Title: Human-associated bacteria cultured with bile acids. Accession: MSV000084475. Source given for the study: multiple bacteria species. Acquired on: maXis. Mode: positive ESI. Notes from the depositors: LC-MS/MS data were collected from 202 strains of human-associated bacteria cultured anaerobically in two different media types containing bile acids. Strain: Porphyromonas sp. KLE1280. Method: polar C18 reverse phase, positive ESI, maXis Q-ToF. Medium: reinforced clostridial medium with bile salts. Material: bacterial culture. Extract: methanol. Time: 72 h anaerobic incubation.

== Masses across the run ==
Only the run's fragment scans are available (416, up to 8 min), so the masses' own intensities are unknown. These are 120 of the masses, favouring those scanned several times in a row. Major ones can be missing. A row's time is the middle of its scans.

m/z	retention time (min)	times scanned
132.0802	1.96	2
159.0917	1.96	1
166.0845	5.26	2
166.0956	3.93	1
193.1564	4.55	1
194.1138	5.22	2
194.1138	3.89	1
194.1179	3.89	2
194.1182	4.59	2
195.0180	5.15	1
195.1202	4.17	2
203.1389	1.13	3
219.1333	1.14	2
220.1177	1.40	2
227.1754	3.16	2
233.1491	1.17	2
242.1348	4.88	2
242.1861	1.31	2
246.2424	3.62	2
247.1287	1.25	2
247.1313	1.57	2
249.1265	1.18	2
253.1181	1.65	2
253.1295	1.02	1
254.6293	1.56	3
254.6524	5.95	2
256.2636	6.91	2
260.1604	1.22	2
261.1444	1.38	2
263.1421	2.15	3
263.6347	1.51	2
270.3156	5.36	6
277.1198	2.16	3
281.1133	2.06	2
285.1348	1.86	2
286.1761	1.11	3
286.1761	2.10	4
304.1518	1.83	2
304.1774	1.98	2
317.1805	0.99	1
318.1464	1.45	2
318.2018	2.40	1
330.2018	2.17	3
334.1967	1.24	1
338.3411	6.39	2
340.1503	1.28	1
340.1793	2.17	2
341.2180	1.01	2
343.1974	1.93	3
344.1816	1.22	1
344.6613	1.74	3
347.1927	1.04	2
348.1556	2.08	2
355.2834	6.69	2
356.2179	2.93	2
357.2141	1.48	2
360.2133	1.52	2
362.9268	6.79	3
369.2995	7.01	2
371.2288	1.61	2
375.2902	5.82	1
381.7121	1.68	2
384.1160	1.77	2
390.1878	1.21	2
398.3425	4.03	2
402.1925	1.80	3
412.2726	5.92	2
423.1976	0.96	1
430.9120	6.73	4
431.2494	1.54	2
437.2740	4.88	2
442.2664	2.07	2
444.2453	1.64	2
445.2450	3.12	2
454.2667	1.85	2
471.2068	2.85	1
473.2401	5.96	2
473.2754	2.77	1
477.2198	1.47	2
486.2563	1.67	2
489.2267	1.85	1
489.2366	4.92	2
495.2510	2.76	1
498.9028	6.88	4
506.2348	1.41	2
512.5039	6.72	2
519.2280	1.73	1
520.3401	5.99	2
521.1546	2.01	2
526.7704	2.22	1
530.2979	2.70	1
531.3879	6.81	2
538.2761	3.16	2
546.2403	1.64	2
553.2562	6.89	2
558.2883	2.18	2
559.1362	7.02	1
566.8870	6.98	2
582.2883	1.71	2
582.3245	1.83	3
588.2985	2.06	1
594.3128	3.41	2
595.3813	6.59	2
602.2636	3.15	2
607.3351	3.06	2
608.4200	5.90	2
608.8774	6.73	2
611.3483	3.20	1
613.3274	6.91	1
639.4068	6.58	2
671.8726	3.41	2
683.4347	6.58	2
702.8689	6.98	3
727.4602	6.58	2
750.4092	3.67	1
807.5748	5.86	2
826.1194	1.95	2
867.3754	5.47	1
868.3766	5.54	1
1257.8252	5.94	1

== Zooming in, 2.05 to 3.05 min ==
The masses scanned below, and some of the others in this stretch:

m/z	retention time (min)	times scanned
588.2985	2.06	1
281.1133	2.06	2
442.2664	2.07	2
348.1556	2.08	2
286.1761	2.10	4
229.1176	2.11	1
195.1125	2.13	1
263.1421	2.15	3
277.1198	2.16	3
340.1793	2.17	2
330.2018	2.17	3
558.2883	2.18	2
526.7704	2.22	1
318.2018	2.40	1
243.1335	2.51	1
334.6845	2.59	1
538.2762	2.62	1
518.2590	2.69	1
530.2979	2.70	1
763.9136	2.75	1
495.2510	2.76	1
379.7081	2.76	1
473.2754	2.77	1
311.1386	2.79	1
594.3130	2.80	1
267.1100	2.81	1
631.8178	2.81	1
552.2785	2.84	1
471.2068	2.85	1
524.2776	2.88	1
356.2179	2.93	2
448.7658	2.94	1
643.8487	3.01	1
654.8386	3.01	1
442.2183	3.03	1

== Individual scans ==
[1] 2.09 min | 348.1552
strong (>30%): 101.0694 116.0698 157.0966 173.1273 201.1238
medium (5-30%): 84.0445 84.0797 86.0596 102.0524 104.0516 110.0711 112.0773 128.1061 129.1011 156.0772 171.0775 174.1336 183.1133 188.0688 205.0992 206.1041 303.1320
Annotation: Tentative composition C17H22N3O5+. Estimated probability 0.53.
Assigned peaks: 84.0445 C4H6NO+ | 86.0596 C4H8NO+ | 110.0711 C5H8N3+ | 116.0698 C5H10NO2+ | 128.1061 C7H14NO+ | 156.0772 C6H10N3O2+ loss of C11H12O3 | 157.0966 C7H13N2O2+ loss of C10H9NO3 | 183.1133 C9H15N2O2+ loss of C8H7NO3 | 201.1238 C9H17N2O3+ loss of C8H5NO2 | 206.1041 C11H14N2O2+•

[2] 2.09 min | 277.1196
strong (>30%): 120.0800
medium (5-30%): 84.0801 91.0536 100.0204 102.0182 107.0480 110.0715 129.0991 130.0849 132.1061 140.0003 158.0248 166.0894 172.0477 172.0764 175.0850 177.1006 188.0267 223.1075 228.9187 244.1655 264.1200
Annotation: Likely formula C14H16N2O4 ([M+H]+, ion C14H17N2O4+). A better scan would help confirm this. Estimated probability 0.79.
Assigned peaks: 84.0801 C5H10N+ loss of C9H7NO4 | 91.0536 C7H7+ loss of C7H10N2O4 | 102.0182 C3H4NO3+ loss of C11H13NO | 120.0800 C8H10N+ loss of C6H7NO4 | 172.0764 C11H10NO+ loss of C3H7NO3 | 223.1075 C11H15N2O3+ loss of C3H2O

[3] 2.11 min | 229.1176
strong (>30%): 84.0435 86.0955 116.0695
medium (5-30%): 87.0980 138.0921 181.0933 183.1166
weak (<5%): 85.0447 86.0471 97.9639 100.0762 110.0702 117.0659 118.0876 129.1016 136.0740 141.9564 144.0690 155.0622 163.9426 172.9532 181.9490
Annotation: Likely formula C10H16N2O4 ([M+H]+, ion C10H17N2O4+). A better scan would help confirm this. Estimated probability 0.83.
Assigned peaks: 84.0435 C4H6NO+ loss of C6H11NO3 | 86.0955 C5H12N+ loss of C5H5NO4 | 138.0921 C8H12NO+ loss of C2H5NO3
Candidates for C10H16N2O4 [M+H]+, with the chance of each: Pyroglutamylvaline, CC(C)C(NC(=O)C1CCC(=O)N1)C(=O)O 22% | something else 78%

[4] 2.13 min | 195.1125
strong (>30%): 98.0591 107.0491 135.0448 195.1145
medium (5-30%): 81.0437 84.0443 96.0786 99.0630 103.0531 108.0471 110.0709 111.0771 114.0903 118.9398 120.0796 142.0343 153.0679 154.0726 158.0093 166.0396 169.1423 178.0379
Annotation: Ion formula C10H15N2O2+; adduct and structure open. A better scan would help confirm this. Estimated probability 0.95.
Assigned peaks: 84.0443 C4H6NO+ loss of C6H9NO | 98.0591 C5H8NO+ loss of C5H7NO | 107.0491 C7H7O+ loss of C3H8N2O | 135.0448 C8H7O2+ loss of C2H8N2 | 195.1145 C10H15N2O2+ precursor

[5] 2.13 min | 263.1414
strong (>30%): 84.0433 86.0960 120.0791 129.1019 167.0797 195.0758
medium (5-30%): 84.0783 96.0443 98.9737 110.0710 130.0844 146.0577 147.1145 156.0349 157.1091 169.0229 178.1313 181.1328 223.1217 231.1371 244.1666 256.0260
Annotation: Ion formula C11H23N2O3S+; adduct and structure open. A better scan would help confirm this. Much of the strong signal is not assigned to this ion.

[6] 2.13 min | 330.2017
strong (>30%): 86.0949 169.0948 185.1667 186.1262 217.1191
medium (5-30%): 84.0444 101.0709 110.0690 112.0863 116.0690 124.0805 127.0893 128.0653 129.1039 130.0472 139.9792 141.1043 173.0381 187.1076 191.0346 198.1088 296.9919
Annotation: Tentative composition C15H28N3O5+. Much of the strong signal is not assigned to this ion.

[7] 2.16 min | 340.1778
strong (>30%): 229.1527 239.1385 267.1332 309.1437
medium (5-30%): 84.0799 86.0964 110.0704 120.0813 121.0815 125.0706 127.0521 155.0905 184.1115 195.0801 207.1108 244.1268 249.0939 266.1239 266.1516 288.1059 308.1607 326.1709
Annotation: Tentative composition C18H22N5O2+. A better scan would help confirm this.

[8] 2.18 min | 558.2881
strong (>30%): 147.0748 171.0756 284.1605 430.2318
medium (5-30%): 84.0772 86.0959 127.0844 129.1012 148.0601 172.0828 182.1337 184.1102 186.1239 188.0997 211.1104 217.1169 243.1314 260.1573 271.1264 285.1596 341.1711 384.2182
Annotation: Likely formula C23H39N7O9 ([M+H]+, ion C23H40N7O9+). Estimated probability 0.90. Class: Carboxylic acids and derivatives. A better scan would help confirm this.
Assigned peaks: 86.0959 C5H12N+ | 148.0601 C5H10NO4+ | 171.0756 C7H11N2O3+ | 172.0828 C5H10N5O2+ | 186.1239 C8H16N3O2+ | 243.1314 C9H17N5O3+• | 285.1596 C17H21N2O2+ | 341.1711 C16H25N2O6+ | 384.2182 C12H30N7O7+ loss of C11H10O2

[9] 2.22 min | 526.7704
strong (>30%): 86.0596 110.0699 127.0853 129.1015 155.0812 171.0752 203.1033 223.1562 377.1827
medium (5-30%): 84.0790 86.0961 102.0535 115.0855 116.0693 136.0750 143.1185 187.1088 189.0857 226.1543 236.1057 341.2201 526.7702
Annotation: By mass alone: 143.1185 C7H15N2O+, 86.0961 C5H12N+, 86.0596 C4H8NO+.

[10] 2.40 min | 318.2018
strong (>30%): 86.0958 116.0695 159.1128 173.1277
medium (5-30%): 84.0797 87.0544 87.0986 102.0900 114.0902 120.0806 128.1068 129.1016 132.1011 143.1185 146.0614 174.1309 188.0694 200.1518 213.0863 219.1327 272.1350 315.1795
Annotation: Likely formula C14H27N3O5 ([M+H]+, ion C14H28N3O5+). Estimated probability 0.79. Class: Carboxylic acids and derivatives.
Assigned peaks: 86.0958 C5H12N+ | 87.0544 C3H7N2O+ | 120.0806 C8H10N+ | 128.1068 C7H14NO+ loss of C7H14N2O4 | 129.1016 C6H13N2O+ loss of C8H15NO4 | 132.1011 C6H14NO2+ loss of C8H14N2O3 | 143.1185 C7H15N2O+ loss of C7H13NO4 | 159.1128 C7H15N2O2+ loss of C7H13NO3 | 173.1277 C8H17N2O2+ loss of C6H11NO3 | 219.1327 C9H19N2O4+ loss of C5H9NO | 272.1350 C12H20N2O5+•
Candidates for C14H27N3O5 [M+H]+, with the chance of each: Ser-Ile-Val, CCC(C)C(NC(=O)C(N)CO)C(=O)NC(C(=O)O)C(C)C 19% | Leu-Ser-Val, CC(C)CC(N)C(=O)NC(CO)C(=O)NC(C(=O)O)C(C)C 12% | Ser-Val-Ile, CCC(C)C(NC(=O)C(NC(=O)C(N)CO)C(C)C)C(=O)O 11% | Ile-Ser-Val, CCC(C)C(N)C(=O)NC(CO)C(=O)NC(C(=O)O)C(C)C 9% | Ser-Leu-Val, CC(C)CC(NC(=O)C(N)CO)C(=O)NC(C(=O)O)C(C)C 5% | something else 44%

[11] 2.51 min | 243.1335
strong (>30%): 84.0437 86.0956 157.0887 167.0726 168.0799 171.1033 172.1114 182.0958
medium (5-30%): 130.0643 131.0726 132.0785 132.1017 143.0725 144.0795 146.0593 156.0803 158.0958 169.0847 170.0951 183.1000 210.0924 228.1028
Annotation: Ion formula C11H19N2O4+; adduct and structure open. A better scan would help confirm this. Much of the strong signal is not assigned to this ion.

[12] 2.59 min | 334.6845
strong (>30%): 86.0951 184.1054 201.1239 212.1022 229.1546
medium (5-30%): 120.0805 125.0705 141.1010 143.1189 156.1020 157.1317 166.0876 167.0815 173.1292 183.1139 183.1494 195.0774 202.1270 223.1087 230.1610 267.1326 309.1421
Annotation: By mass alone: 120.0805 C8H10N+.

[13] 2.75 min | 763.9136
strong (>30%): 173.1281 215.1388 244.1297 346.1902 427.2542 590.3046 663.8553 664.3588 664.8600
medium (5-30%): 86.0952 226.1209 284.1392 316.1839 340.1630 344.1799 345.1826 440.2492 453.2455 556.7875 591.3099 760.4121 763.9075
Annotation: Unassigned.

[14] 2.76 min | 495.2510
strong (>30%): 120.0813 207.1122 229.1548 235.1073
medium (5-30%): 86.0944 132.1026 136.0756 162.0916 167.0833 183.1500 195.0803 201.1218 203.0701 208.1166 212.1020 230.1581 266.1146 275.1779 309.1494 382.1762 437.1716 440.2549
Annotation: By mass alone: 132.1026 C6H14NO2+, 120.0813 C8H10N+.

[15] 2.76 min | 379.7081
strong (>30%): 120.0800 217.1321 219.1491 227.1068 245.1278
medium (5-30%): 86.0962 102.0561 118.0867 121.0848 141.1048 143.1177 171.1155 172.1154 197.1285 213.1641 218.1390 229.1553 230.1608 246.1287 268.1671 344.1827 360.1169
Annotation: By mass alone: 120.0800 C8H10N+, 118.0867 C5H12NO2+, 86.0962 C5H12N+.

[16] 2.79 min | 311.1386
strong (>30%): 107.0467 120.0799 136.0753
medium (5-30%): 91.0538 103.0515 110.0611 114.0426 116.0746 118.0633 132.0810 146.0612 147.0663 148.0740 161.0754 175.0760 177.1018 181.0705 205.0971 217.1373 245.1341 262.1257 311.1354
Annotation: Likely formula C18H18N2O3 ([M+H]+, ion C18H19N2O3+). Estimated probability 0.78.
Assigned peaks: 91.0538 C7H7+ | 120.0799 C8H10N+ loss of C10H9NO3 | 132.0810 C9H10N+ loss of C9H9NO3 | 136.0753 C8H10NO+ loss of C10H9NO2 | 175.0760 C11H11O2+ loss of C7H8N2O | 177.1018 C10H13N2O+ loss of C8H6O2 | 205.0971 C11H13N2O2+ loss of C7H6O | 311.1354 C18H19N2O3+ precursor
Candidates for C18H18N2O3 [M+H]+, with the chance of each: cyclo(L-Tyr-Phe), O=C1NC(Cc2ccc(O)cc2)C(=O)NC1Cc1ccccc1 22% | something else 78%

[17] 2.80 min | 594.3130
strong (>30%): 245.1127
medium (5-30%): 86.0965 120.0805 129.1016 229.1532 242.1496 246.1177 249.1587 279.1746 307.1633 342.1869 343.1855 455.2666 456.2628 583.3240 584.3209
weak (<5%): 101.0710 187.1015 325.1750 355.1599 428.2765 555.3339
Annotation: By mass alone: 120.0805 C8H10N+, 86.0965 C5H12N+.

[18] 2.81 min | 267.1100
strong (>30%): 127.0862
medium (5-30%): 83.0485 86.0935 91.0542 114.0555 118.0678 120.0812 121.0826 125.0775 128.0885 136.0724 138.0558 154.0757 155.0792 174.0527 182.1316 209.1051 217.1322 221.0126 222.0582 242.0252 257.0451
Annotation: Likely formula C11H14N4O4 ([M+H]+, ion C11H15N4O4+). A better scan would help confirm this. Estimated probability 0.73.
Assigned peaks: 83.0485 C5H7O+ loss of C6H8N4O3 | 91.0542 C7H7+ loss of C4H8N4O4 | 114.0555 C5H8NO2+ loss of C6H7N3O2 | 120.0812 C8H10N+ loss of C3H5N3O4 | 127.0862 C6H11N2O+ loss of C5H4N2O3 | 136.0724 C3H10N3O3+ loss of C8H5NO | 138.0558 C7H8NO2+ loss of C4H7N3O2 | 174.0527 C8H6N4O+•

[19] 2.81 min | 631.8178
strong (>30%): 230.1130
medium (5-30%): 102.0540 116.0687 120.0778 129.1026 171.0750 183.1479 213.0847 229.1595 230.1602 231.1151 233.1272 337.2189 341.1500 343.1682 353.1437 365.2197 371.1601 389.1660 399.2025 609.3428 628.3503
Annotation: By mass alone: 129.1026 C6H13N2O+, 102.0540 C4H8NO2+.

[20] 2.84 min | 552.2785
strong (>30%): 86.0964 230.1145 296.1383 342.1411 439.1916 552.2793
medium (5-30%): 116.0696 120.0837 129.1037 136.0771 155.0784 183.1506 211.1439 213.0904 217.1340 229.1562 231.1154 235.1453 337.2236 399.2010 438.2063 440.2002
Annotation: Ion formula C27H39N5NaO6+; adduct and structure open. Estimated probability 0.98.
Assigned peaks: 86.0964 C5H12N+ | 211.1439 C11H19N2O2+ | 213.0904 C14H13O2+ | 217.1340 C13H17N2O+ | 229.1562 C14H22NaO+ | 552.2793 C27H39N5NaO6+ precursor

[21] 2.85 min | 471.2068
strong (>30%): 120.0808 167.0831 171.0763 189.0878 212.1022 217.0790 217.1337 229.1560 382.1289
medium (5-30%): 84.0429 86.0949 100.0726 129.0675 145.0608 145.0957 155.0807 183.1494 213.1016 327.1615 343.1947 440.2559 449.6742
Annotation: By mass alone: 171.0763 C7H11N2O3+, 145.0608 C5H9N2O3+, 120.0808 C8H10N+.

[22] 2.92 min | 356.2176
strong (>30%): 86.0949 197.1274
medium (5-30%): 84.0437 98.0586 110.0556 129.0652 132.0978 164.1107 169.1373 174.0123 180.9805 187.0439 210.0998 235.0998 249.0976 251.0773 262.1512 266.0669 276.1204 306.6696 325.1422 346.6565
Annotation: Tentative composition C17H30N3O5+. Much of the strong signal is not assigned to this ion.

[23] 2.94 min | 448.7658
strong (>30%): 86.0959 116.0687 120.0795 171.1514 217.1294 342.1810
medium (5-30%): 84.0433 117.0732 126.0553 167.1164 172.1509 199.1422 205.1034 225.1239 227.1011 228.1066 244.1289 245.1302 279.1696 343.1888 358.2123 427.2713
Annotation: By mass alone: 126.0553 C6H8NO2+, 86.0959 C5H12N+.

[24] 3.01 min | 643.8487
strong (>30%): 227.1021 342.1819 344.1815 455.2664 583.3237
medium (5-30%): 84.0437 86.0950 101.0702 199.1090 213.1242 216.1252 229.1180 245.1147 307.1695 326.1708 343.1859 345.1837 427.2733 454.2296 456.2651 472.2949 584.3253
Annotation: By mass alone: 101.0702 C4H9N2O+, 84.0437 C4H6NO+.

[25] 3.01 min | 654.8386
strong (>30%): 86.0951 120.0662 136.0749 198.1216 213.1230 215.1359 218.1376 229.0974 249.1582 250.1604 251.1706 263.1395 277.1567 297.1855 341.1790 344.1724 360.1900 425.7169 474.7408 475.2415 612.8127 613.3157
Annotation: By mass alone: 120.0662 C4H10NO3+.

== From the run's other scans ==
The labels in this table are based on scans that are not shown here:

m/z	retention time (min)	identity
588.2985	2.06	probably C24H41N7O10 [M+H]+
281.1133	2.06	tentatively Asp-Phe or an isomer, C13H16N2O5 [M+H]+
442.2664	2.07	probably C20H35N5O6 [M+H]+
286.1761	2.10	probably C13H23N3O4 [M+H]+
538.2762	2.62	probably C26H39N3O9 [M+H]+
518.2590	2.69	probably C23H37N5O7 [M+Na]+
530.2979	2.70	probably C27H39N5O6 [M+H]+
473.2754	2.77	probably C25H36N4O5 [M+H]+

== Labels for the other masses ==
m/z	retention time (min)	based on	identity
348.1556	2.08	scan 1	tentatively C17H22N3O5+
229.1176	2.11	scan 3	probably C10H16N2O4 [M+H]+
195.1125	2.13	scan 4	probably C10H15N2O2+
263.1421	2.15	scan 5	probably C11H23N2O3S+ (the spectrum may be mixed)
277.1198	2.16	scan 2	probably C14H16N2O4 [M+H]+
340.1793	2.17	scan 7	tentatively C18H22N5O2+
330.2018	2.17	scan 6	tentatively C15H28N3O5+ (the spectrum may be mixed)
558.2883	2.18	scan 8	probably C23H39N7O9 [M+H]+
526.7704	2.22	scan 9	unknown
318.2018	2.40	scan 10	probably C14H27N3O5 [M+H]+
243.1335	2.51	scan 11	probably C11H19N2O4+ (the spectrum may be mixed)
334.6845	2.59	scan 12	unknown
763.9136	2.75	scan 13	unknown
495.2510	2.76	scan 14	unknown
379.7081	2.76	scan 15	unknown
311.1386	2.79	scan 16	probably C18H18N2O3 [M+H]+
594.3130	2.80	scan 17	unknown
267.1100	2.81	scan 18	probably C11H14N4O4 [M+H]+
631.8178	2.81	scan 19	unknown
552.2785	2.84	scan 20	C27H39N5NaO6+
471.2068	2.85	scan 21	unknown
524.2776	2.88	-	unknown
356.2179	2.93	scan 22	tentatively C17H30N3O5+ (the spectrum may be mixed)
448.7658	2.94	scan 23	unknown
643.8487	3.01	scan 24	unknown
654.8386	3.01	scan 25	unknown
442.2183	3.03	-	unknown